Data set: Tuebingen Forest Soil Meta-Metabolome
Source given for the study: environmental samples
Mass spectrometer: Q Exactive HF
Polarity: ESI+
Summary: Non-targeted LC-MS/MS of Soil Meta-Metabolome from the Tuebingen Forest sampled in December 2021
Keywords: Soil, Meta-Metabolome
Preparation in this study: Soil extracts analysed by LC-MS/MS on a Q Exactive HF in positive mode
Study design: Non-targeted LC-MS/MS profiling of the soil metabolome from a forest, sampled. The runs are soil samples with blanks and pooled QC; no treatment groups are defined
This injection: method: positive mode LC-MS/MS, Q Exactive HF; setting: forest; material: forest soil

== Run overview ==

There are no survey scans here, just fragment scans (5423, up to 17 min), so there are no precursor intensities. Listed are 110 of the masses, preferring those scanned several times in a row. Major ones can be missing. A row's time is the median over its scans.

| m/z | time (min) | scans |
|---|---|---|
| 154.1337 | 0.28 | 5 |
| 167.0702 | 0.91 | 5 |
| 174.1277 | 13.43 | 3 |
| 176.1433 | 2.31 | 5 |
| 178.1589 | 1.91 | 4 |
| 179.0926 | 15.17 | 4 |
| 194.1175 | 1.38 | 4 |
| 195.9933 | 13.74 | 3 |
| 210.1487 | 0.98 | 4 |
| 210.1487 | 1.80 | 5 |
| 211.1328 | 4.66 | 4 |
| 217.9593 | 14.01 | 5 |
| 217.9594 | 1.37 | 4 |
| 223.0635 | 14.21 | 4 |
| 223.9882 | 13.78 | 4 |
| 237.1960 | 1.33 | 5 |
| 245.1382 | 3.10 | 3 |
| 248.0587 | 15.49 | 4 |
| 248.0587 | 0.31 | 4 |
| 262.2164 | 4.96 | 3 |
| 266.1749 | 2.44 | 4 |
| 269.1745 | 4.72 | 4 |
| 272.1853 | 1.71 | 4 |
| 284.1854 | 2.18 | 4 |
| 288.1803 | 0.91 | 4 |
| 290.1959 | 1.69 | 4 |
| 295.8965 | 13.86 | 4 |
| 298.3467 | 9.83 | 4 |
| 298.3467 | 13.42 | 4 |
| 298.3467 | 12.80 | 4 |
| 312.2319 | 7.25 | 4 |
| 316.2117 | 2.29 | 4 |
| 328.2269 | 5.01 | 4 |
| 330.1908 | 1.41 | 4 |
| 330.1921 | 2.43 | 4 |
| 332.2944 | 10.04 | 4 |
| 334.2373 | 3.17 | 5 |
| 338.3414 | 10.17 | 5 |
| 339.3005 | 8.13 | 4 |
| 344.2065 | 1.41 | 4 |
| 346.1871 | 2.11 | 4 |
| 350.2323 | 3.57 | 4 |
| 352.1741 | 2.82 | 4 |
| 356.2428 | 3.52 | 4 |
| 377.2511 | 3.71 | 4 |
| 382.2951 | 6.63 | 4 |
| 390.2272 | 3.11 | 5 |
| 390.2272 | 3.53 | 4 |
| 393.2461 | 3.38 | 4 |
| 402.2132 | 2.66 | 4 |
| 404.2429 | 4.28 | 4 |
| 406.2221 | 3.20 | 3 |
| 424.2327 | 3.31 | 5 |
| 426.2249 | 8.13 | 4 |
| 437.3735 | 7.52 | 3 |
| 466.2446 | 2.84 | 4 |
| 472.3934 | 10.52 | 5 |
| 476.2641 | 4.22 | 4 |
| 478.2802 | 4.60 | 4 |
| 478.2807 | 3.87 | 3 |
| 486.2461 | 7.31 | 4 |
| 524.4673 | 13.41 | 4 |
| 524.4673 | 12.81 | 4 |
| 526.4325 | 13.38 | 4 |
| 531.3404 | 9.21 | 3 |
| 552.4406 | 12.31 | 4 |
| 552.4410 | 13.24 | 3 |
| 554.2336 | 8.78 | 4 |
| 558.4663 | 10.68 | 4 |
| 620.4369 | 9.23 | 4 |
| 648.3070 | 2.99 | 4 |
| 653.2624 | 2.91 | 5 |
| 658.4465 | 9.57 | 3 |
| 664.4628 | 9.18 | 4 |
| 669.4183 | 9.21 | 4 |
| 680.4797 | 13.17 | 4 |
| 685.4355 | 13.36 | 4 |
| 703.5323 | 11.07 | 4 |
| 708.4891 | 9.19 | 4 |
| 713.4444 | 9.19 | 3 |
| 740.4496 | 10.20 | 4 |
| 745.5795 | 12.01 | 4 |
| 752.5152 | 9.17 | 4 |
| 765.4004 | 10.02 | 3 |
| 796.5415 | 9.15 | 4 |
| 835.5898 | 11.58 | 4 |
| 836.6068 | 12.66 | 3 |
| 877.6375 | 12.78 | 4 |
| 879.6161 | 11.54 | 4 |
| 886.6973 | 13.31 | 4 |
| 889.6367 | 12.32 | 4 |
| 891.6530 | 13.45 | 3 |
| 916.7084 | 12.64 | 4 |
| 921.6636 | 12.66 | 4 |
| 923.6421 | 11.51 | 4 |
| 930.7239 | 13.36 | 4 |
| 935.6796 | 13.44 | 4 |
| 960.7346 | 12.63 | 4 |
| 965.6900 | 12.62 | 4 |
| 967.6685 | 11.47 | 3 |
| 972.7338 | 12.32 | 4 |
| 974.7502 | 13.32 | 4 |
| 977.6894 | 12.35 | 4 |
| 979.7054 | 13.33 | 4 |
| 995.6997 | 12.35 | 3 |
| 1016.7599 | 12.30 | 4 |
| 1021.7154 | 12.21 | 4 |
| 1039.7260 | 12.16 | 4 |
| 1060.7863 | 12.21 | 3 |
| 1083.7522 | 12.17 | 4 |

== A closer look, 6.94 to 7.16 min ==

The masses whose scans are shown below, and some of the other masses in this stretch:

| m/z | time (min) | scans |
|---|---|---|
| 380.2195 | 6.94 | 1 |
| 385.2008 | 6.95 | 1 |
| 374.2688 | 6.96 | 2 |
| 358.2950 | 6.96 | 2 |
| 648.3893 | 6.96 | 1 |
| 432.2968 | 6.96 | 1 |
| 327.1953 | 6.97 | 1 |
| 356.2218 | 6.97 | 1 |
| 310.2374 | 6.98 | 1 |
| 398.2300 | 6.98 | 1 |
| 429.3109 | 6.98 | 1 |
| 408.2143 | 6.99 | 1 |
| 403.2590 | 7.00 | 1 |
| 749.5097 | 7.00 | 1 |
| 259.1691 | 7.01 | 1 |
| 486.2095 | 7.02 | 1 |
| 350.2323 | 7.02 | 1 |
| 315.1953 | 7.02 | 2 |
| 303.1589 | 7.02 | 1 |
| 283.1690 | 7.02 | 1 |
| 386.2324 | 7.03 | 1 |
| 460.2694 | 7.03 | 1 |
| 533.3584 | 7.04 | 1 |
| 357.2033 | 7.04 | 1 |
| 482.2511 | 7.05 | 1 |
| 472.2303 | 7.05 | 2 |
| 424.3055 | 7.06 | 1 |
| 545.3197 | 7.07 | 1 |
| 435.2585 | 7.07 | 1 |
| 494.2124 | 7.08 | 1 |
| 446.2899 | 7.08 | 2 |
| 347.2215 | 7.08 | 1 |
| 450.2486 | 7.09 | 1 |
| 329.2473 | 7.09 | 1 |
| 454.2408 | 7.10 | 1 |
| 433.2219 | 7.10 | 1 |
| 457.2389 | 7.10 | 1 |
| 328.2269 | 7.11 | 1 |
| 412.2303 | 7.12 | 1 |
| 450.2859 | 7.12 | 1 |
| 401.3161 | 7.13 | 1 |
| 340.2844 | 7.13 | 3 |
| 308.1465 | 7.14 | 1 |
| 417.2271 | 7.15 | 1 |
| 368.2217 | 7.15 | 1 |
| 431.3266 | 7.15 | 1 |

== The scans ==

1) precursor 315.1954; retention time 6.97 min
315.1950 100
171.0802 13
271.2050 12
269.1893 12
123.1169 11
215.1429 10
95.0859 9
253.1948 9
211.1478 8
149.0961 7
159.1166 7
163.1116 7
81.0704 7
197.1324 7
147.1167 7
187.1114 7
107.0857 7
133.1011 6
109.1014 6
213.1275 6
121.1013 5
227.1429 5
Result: Ion formula C20H27O3+; adduct and structure open. Estimated probability 1.00.
Annotated peaks:
  81.0704 = C6H9+
  95.0859 = C7H11+
  107.0857 = C8H11+
  109.1014 = C8H13+
  149.0961 = C10H13O+
  163.1116 = C11H15O+
  171.0802 = C12H11O+
  187.1114 = C13H15O+
  197.1324 = C15H17+
  211.1478 = C16H19+
  213.1275 = C15H17O+
  215.1429 = C15H19O+
  227.1429 = C16H19O+ (loss of C4H8O2)
  253.1948 = C19H25+ (loss of CH2O3)
  269.1893 = C19H25O+ (loss of CH2O2)
  271.2050 = C19H27O+ (loss of CO2)
  315.1950 = precursor

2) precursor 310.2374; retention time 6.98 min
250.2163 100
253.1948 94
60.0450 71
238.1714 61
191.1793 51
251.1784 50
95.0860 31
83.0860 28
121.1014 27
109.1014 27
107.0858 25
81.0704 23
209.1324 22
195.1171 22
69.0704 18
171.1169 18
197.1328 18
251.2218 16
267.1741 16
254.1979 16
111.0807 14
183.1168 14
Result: Ion formula C18H32NO3+; adduct and structure open. Estimated probability 0.97.
Annotated peaks:
  60.0450 = C2H6NO+
  69.0704 = C5H9+
  81.0704 = C6H9+
  83.0860 = C6H11+
  95.0860 = C7H11+
  107.0858 = C8H11+
  109.1014 = C8H13+
  111.0807 = C7H11O+
  191.1793 = C14H23+
  197.1328 = C15H17+
  238.1714 = C18H22+•
  250.2163 = C16H28NO+ (loss of C2H4O2)

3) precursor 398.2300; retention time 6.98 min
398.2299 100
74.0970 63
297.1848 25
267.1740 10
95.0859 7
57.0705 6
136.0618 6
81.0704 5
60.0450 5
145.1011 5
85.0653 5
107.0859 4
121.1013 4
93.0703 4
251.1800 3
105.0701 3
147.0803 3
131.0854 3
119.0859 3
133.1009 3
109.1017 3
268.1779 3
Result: Ion C22H33NNaO4+, likely [M+Na]+ of C22H33NO4; structure open. Estimated probability 0.79.
Annotated peaks:
  57.0705 = C4H9+
  60.0450 = C2H6NO+
  74.0970 = C4H12N+
  81.0704 = C6H9+
  85.0653 = C5H9O+
  93.0703 = C7H9+
  95.0859 = C7H11+
  105.0701 = C8H9+
  107.0859 = C8H11+
  109.1017 = C8H13+
  119.0859 = C9H11+
  147.0803 = C10H11O+
  251.1800 = C19H23+
  267.1740 = C19H23O+
  297.1848 = C20H25O2+
  398.2299 = precursor
Chance of each structure for C22H33NO4 [M+Na]+:
  0.05 CC1(C(=O)O)CCCC2(C)C1CCC1(C)C3=C(CCC12)CN(CCO)C3=O (in silico)
  0.05 C=C1C2CCC3(C(O)CC4C5(C)CCCC4(C4OCCN4C5O)C3C2)C1O
  0.90 not listed

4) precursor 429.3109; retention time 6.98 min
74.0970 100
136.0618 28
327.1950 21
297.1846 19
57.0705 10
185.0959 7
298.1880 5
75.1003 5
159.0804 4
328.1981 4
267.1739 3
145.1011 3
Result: Formula candidates: C26H41N2O3+ 0.54. Top candidate: [M+H]+ of C26H40N2O3. Under C26H41N2O3+: fragments: 327.1950 C21H27O3+, 297.1846 C20H25O2+, 185.0959 C13H13O+, 159.0804 C11H11O+, 74.0970 C4H12N+, 57.0705 C4H9+.

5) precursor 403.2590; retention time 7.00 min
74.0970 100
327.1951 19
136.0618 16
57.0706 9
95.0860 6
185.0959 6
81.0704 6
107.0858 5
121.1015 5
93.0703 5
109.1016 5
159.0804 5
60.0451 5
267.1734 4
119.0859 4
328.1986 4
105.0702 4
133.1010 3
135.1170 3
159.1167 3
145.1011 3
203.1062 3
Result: Formula candidates: C23H35N2O4+ 0.53. Top candidate: [M+H]+ of C23H34N2O4. Under C23H35N2O4+: peaks explained: 327.1951 C21H27O3+, 185.0959 C13H13O+, 159.0804 C11H11O+, 119.0859 C9H11+, 109.1016 C8H13+, 107.0858 C8H11+, 95.0860 C7H11+, 93.0703 C7H9+, 81.0704 C6H9+, 74.0970 C4H12N+, 60.0451 C2H6NO+, 57.0706 C4H9+.

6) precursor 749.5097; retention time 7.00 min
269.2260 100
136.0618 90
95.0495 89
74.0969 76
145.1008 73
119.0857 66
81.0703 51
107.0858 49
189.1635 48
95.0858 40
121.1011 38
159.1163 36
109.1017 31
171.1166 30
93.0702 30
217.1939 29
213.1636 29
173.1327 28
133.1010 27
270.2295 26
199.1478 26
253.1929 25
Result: Fragments with one fitting formula: 119.0857 C9H11+, 109.1017 C8H13+, 107.0858 C8H11+, 95.0858 C7H11+, 95.0495 C6H7O+, 93.0702 C7H9+, 81.0703 C6H9+, 74.0969 C4H12N+.

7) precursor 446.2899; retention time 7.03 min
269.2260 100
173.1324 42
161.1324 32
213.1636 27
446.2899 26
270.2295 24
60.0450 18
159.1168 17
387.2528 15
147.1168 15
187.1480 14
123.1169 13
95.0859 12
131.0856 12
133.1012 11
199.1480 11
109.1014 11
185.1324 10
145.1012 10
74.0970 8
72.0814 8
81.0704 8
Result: Ion formula C26H40NO5+; adduct and structure open. Estimated probability 0.98.
Annotated peaks:
  60.0450 = C2H6NO+
  72.0814 = C4H10N+
  74.0970 = C4H12N+
  81.0704 = C6H9+
  95.0859 = C7H11+
  109.1014 = C8H13+
  161.1324 = C12H17+
  185.1324 = C14H17+
  187.1480 = C14H19+
  199.1480 = C15H19+
  213.1636 = C16H21+
  269.2260 = C20H29+
  387.2528 = C24H35O4+ (loss of C2H5NO)
  446.2899 = precursor

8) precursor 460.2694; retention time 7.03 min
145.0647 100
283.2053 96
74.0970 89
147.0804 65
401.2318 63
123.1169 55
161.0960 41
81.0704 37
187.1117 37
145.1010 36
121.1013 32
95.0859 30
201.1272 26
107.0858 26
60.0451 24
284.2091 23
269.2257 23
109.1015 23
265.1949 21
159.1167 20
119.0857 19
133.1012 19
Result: Best ion formula, uncertain: C26H38NO6+. Estimated probability 0.82.
Annotated peaks:
  60.0451 = C2H6NO+
  74.0970 = C4H12N+
  81.0704 = C6H9+
  95.0859 = C7H11+
  107.0858 = C8H11+
  109.1015 = C8H13+
  119.0857 = C9H11+
  145.0647 = C10H9O+
  147.0804 = C10H11O+
  161.0960 = C11H13O+
  187.1117 = C13H15O+
  201.1272 = C14H17O+
  265.1949 = C20H25+
  283.2053 = C20H27O+
  401.2318 = C24H33O5+ (loss of C2H5NO)

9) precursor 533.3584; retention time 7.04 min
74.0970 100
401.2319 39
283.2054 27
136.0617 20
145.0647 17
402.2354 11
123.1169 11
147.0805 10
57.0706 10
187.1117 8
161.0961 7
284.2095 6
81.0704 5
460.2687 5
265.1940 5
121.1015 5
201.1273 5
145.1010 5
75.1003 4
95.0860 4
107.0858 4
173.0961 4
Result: Formula candidates: C30H49N2O6+ 0.51. Under C30H49N2O6+: assigned product ions: 460.2687 C26H38NO6+, 401.2319 C24H33O5+, 283.2054 C20H27O+, 201.1273 C14H17O+, 187.1117 C13H15O+, 173.0961 C12H13O+, 161.0961 C11H13O+, 147.0805 C10H11O+, 145.0647 C10H9O+, 107.0858 C8H11+, 95.0860 C7H11+, 81.0704 C6H9+, 74.0970 C4H12N+, 57.0706 C4H9+.

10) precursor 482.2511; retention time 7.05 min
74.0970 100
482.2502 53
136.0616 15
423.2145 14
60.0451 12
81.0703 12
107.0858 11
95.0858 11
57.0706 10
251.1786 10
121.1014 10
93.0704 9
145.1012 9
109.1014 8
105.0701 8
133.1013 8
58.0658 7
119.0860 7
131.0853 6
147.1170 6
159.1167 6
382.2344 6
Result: Best ion formula, uncertain: C26H37NNaO6+. Another ion of the same compound would help confirm this. Estimated probability 0.80.
Annotated peaks:
  57.0706 = C4H9+
  58.0658 = C3H8N+
  60.0451 = C2H6NO+
  74.0970 = C4H12N+
  81.0703 = C6H9+
  93.0704 = C7H9+
  95.0858 = C7H11+
  105.0701 = C8H9+
  107.0858 = C8H11+
  109.1014 = C8H13+
  119.0860 = C9H11+
  423.2145 = C24H32NaO5+ (loss of C2H5NO)
  482.2502 = precursor

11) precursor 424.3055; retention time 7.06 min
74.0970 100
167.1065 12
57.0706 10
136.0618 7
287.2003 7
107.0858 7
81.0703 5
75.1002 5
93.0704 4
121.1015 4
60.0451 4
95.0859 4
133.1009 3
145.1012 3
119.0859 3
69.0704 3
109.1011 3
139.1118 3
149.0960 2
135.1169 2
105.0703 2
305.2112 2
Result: Ion formula C24H42NO5+; adduct and structure open. Estimated probability 0.99.
Annotated peaks:
  57.0706 = C4H9+
  81.0703 = C6H9+
  93.0704 = C7H9+
  107.0858 = C8H11+
  167.1065 = C10H15O2+

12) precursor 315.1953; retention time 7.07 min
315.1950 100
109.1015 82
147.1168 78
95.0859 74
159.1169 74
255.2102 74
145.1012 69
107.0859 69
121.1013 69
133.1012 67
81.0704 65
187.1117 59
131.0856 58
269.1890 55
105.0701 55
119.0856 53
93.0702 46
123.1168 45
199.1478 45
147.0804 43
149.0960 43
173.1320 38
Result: [M+H]+ of C20H26O3; a weak lead is CC(C)c1ccc2c(c1)C(=O)CC1C(C)(C(=O)O)CCCC21C or something close to it. Estimated probability 0.52.
Annotated peaks:
  81.0704 = C6H9+
  93.0702 = C7H9+
  95.0859 = C7H11+
  105.0701 = C8H9+
  107.0859 = C8H11+
  109.1015 = C8H13+
  119.0856 = C9H11+
  147.0804 = C10H11O+
  149.0960 = C10H13O+
  187.1117 = C13H15O+
  199.1478 = C15H19+
  315.1950 = precursor
Chance of each structure for C20H26O3 [M+H]+:
  0.13 CC(C)c1ccc2c(c1)C(=O)CC1C(C)(C(=O)O)CCCC21C
  0.05 CC(C)c1ccc2c(c1)C(=O)CC1C(C)(OC=O)CCCC21C
  0.05 C=C(CO)c1ccc2c(c1)CCC1C(C)(C(=O)O)CCCC21C
  0.77 not listed

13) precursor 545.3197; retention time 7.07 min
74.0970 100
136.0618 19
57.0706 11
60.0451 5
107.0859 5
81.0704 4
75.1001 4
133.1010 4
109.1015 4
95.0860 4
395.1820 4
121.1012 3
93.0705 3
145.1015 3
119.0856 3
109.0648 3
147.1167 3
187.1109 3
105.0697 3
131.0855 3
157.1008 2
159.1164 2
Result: Fragments with one fitting formula: 107.0859 C8H11+.

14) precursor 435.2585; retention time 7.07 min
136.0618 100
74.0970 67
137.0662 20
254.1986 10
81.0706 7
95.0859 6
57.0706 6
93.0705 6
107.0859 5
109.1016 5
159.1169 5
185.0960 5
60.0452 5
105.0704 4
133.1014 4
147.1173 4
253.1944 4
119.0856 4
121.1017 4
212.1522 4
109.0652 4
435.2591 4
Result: Fragments with one fitting formula: 109.1016 C8H13+, 107.0859 C8H11+, 95.0859 C7H11+.

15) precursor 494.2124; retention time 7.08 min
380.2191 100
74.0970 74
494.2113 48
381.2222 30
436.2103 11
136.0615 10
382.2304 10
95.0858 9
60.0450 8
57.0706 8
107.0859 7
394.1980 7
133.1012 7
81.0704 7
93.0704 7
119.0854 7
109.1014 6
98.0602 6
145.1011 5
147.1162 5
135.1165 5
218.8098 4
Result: Fragments with one fitting formula: 119.0854 C9H11+, 109.1014 C8H13+, 107.0859 C8H11+, 98.0602 C5H8NO+, 95.0858 C7H11+, 93.0704 C7H9+, 81.0704 C6H9+, 74.0970 C4H12N+.

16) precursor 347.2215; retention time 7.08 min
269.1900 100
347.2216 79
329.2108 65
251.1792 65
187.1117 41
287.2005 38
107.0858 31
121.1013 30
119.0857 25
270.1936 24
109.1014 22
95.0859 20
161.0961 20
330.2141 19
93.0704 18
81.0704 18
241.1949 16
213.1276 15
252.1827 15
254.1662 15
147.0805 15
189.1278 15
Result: Ion C21H31O4+, likely [M+H]+ of C21H30O4; structure open. Estimated probability 0.98.
Annotated peaks:
  81.0704 = C6H9+
  93.0704 = C7H9+
  95.0859 = C7H11+
  107.0858 = C8H11+
  109.1014 = C8H13+
  119.0857 = C9H11+
  147.0805 = C10H11O+
  161.0961 = C11H13O+
  187.1117 = C13H15O+
  189.1278 = C13H17O+
  213.1276 = C15H17O+
  241.1949 = C18H25+
  251.1792 = C19H23+
  254.1662 = C18H22O+•
  269.1900 = C19H25O+ (loss of C2H6O3)
  287.2005 = C19H27O2+ (loss of C2H4O2)
  329.2108 = C21H29O3+ (loss of H2O)
  347.2216 = precursor

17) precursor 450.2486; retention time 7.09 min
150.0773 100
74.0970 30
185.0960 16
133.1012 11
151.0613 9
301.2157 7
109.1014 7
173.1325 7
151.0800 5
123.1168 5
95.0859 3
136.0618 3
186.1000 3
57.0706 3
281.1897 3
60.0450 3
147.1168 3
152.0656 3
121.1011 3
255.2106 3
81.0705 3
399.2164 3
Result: Best ion formula, uncertain: C24H36NO7+. A better scan would help confirm this.

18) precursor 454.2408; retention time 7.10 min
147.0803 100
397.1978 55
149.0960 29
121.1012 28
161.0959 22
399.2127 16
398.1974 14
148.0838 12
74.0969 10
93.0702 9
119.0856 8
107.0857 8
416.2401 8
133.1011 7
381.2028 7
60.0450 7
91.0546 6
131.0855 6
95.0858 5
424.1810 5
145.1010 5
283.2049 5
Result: Fragments with one fitting formula: 161.0959 C11H13O+, 149.0960 C10H13O+, 147.0803 C10H11O+, 119.0856 C9H11+, 107.0857 C8H11+, 95.0858 C7H11+, 93.0702 C7H9+, 91.0546 C7H7+, 74.0969 C4H12N+.

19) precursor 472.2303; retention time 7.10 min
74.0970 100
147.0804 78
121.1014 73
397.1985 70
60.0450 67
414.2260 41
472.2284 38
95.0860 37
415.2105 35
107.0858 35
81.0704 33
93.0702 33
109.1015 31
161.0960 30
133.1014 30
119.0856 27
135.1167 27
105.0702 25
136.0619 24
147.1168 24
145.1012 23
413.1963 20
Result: Best ion formula, uncertain: C24H35NNaO7+. Another ion of the same compound would help confirm this. Estimated probability 0.77.
Annotated peaks:
  60.0450 = C2H6NO+
  74.0970 = C4H12N+
  81.0704 = C6H9+
  93.0702 = C7H9+
  95.0860 = C7H11+
  105.0702 = C8H9+
  107.0858 = C8H11+
  109.1015 = C8H13+
  119.0856 = C9H11+
  147.0804 = C10H11O+
  161.0960 = C11H13O+
  397.1985 = C22H30NaO5+ (loss of C2H5NO2)
  413.1963 = C24H29O6+
  414.2260 = C22H33NNaO5+ (loss of C2H2O2)
  415.2105 = C22H32NaO6+ (loss of C2H3NO)
  472.2284 = precursor

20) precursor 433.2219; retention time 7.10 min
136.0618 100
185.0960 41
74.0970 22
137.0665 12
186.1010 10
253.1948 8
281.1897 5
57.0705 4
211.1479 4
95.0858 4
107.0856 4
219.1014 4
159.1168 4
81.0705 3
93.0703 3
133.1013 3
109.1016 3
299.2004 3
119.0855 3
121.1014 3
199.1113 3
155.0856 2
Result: Best ion formula, uncertain: C24H33O7+. Much of the strong signal is not assigned to this ion.

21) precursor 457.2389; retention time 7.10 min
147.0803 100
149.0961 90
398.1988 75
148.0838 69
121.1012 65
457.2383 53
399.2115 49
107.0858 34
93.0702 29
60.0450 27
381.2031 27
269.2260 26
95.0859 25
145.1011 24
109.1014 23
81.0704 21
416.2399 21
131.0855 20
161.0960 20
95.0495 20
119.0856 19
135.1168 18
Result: Fragments with one fitting formula: 161.0960 C11H13O+, 149.0961 C10H13O+, 147.0803 C10H11O+, 119.0856 C9H11+, 109.1014 C8H13+, 107.0858 C8H11+, 95.0859 C7H11+, 95.0495 C6H7O+, 93.0702 C7H9+, 81.0704 C6H9+.

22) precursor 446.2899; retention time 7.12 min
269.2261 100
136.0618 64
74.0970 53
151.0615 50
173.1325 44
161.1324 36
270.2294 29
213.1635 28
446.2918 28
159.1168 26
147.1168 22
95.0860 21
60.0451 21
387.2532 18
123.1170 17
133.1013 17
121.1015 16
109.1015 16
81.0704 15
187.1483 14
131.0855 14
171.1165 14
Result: Ion formula C26H40NO5+; adduct and structure open. Estimated probability 0.98.
Annotated peaks:
  60.0451 = C2H6NO+
  74.0970 = C4H12N+
  81.0704 = C6H9+
  95.0860 = C7H11+
  109.1015 = C8H13+
  161.1324 = C12H17+
  187.1483 = C14H19+
  213.1635 = C16H21+
  269.2261 = C20H29+
  387.2532 = C24H35O4+ (loss of C2H5NO)
  446.2918 = precursor

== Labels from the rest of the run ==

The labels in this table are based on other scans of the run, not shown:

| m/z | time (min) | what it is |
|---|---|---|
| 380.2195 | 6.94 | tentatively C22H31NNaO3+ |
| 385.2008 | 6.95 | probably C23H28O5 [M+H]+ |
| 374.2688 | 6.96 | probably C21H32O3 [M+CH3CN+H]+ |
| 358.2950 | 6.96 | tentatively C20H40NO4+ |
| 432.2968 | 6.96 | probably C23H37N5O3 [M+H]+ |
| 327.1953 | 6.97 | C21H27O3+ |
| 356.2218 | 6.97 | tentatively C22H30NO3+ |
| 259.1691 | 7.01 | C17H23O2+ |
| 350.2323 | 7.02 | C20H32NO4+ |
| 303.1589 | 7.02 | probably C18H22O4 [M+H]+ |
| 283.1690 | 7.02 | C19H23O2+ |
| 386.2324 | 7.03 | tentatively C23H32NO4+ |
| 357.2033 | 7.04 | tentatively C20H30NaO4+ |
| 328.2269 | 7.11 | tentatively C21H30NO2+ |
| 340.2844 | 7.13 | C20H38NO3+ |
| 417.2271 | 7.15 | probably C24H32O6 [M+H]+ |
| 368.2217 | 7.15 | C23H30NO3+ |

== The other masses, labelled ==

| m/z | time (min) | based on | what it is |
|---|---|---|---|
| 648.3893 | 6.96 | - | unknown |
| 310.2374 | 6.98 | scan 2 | C18H32NO3+ |
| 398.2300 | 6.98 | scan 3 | probably C22H33NO4 [M+Na]+ |
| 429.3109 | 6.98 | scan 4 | unknown |
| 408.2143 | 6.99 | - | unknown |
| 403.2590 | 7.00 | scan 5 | unknown |
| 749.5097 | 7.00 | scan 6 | unknown |
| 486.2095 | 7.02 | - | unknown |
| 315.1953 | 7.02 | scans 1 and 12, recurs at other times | tentatively CC(C)c1ccc2c(c1)C(=O)CC1C(C)(C(=O)O)CCCC21C or an isomer, C20H26O3 [M+H]+ (perhaps background, or a peak's tail) |
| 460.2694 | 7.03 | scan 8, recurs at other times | tentatively C26H38NO6+ (perhaps background, or a peak's tail) |
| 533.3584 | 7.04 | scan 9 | unknown |
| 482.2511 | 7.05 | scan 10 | tentatively C26H37NNaO6+ |
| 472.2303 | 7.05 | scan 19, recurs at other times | tentatively C24H35NNaO7+ (perhaps background, or a peak's tail) |
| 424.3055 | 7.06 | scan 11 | C24H42NO5+ |
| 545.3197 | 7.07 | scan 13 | unknown |
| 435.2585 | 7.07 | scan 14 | unknown |
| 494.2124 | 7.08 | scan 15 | unknown |
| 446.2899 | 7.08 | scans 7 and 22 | C26H40NO5+ |
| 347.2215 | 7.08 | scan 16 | probably C21H30O4 [M+H]+ |
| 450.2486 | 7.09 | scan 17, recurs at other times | tentatively C24H36NO7+ (perhaps background, or a peak's tail) |
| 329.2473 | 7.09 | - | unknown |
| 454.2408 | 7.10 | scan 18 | unknown |
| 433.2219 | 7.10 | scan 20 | tentatively C24H33O7+ (the spectrum may be mixed) |
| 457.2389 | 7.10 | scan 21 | unknown |
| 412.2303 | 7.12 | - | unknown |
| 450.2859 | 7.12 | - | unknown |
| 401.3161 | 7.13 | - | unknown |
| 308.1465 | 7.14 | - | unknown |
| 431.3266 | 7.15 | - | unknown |